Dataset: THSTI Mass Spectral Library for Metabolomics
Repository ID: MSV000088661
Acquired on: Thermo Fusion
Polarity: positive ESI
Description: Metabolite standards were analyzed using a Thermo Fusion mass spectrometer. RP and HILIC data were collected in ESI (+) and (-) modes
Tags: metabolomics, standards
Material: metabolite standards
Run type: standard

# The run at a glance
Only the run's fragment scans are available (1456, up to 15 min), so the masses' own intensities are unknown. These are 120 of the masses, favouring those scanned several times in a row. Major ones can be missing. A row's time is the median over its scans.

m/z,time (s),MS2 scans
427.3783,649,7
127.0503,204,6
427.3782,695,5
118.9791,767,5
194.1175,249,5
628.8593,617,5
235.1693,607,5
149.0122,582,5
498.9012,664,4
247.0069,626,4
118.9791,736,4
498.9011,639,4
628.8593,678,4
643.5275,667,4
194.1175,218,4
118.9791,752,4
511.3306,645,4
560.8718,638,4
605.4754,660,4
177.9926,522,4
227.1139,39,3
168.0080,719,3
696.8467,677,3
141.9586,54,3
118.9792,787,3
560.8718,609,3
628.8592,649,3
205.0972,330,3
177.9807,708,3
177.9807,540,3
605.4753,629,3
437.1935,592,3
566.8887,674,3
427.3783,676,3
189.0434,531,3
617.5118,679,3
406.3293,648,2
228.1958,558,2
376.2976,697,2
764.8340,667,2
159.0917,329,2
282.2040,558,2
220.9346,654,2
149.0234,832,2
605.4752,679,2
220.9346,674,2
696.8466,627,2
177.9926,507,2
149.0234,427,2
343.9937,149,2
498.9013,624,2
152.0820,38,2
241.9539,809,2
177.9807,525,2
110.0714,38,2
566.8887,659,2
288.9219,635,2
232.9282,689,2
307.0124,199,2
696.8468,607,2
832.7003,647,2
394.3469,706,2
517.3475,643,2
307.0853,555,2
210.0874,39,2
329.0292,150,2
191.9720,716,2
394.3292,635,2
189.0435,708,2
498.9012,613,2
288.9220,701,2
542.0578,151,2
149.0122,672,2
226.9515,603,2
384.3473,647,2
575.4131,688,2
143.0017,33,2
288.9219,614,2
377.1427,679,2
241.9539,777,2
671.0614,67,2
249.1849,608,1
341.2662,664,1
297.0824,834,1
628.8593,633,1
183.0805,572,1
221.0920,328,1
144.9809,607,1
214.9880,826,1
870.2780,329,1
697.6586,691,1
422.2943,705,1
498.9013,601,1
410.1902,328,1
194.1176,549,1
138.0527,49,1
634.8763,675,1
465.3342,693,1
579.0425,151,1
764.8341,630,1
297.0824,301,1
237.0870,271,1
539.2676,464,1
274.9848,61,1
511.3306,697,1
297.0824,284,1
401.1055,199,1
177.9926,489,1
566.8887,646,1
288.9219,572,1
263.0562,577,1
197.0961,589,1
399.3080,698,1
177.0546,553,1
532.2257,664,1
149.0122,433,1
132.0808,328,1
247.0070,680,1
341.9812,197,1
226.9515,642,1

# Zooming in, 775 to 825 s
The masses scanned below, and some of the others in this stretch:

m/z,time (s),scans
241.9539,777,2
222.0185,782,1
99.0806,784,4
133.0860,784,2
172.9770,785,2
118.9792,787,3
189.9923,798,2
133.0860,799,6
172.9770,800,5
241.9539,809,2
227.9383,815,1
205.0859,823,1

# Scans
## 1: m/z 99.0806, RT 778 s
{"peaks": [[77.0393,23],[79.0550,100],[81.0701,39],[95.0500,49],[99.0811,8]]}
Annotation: Likely formula C6H10O ([M+H]+, ion C6H11O+).

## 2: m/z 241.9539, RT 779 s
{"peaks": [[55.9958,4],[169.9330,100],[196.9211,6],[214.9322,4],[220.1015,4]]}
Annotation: Tentative composition C7H7Cl3NO2+. This scan alone may not settle the call.
Peak formulas, by exact mass: 169.9330 C4H3Cl3N+ (C3H4O2 lost)
Structure candidates for C7H3Cl3O2 [M+NH4]+, most likely first: 2,3,6-Trichlorobenzoic acid, O=C(O)c1c(Cl)ccc(Cl)c1Cl 0.10; something else 0.90

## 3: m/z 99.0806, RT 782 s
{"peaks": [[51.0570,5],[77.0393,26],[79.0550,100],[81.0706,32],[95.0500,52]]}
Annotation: Likely formula C6H10O ([M+H]+, ion C6H11O+).

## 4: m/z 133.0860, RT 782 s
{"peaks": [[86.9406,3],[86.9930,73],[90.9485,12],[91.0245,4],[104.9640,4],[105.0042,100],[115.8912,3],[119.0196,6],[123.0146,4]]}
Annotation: Tentative composition C6H13O3+. Some main peaks are unassigned, so the spectrum may be mixed.

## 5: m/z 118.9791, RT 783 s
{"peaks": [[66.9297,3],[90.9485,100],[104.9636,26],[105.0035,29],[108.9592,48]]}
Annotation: Likely inorganic or metal-containing ion.

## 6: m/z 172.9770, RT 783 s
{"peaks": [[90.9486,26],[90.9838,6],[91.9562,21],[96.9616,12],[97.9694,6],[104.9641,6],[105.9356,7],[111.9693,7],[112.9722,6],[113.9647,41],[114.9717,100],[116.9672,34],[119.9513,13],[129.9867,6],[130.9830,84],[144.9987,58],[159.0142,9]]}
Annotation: Likely inorganic or metal-containing ion.

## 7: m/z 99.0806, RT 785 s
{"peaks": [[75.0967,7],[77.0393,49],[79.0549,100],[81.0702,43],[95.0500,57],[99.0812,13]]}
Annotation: Likely formula C6H10O ([M+H]+, ion C6H11O+).

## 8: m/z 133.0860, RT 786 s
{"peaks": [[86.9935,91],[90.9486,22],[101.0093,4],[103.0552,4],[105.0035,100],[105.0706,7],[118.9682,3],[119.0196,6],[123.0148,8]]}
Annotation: Tentative composition C6H13O3+. Some main peaks are unassigned, so the spectrum may be mixed.

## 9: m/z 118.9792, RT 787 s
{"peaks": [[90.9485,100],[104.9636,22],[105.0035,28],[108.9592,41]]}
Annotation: Likely inorganic or metal-containing ion.

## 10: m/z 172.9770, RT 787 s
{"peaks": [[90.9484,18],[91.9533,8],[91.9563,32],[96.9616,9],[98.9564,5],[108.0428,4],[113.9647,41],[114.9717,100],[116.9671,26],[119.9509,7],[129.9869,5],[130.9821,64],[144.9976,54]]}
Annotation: Likely inorganic or metal-containing ion.

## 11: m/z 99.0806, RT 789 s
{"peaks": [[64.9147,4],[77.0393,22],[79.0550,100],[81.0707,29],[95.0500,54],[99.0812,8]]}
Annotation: Likely formula C6H10O ([M+H]+, ion C6H11O+).

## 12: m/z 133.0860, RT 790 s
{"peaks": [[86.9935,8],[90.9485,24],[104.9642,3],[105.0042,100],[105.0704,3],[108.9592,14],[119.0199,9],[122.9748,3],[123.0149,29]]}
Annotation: Tentative composition C6H13O3+. Some main peaks are unassigned, so the spectrum may be mixed.

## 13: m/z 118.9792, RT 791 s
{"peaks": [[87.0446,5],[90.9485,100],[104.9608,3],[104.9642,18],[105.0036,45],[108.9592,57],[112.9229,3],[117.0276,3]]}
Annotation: Likely inorganic or metal-containing ion.

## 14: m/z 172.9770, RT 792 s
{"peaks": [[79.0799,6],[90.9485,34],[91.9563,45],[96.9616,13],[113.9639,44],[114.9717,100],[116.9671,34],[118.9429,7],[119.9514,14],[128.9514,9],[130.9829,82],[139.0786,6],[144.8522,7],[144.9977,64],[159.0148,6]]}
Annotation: Likely inorganic or metal-containing ion.

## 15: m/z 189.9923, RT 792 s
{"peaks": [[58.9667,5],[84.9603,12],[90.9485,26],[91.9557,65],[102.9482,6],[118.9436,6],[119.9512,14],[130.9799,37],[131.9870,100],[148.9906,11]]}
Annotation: Likely inorganic or metal-containing ion.

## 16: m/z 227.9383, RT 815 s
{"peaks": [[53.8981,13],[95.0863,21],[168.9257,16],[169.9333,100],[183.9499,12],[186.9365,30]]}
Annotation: Likely inorganic or metal-containing ion.

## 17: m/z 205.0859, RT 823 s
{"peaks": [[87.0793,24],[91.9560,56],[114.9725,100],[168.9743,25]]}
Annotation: Tentative composition C12H13O3+. Some main peaks are unassigned, so the spectrum may be mixed.

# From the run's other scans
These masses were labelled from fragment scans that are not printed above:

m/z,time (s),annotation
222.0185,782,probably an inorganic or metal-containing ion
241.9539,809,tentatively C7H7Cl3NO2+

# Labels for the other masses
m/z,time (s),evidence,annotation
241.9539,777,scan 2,tentatively C7H7Cl3NO2+
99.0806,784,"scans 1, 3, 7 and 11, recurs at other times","probably C6H10O [M+H]+ (perhaps background, or a peak's tail)"
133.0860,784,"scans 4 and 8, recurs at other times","tentatively C6H13O3+ (the spectrum may be mixed) (perhaps background, or a peak's tail)"
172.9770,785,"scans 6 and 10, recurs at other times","probably an inorganic or metal-containing ion (perhaps background, or a peak's tail)"
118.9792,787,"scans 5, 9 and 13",probably an inorganic or metal-containing ion
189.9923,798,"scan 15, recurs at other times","probably an inorganic or metal-containing ion (perhaps background, or a peak's tail)"
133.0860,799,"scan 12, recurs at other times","tentatively C6H13O3+ (the spectrum may be mixed) (perhaps background, or a peak's tail)"
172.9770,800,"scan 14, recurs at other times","probably an inorganic or metal-containing ion (perhaps background, or a peak's tail)"
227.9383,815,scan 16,probably an inorganic or metal-containing ion
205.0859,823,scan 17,tentatively C12H13O3+ (the spectrum may be mixed)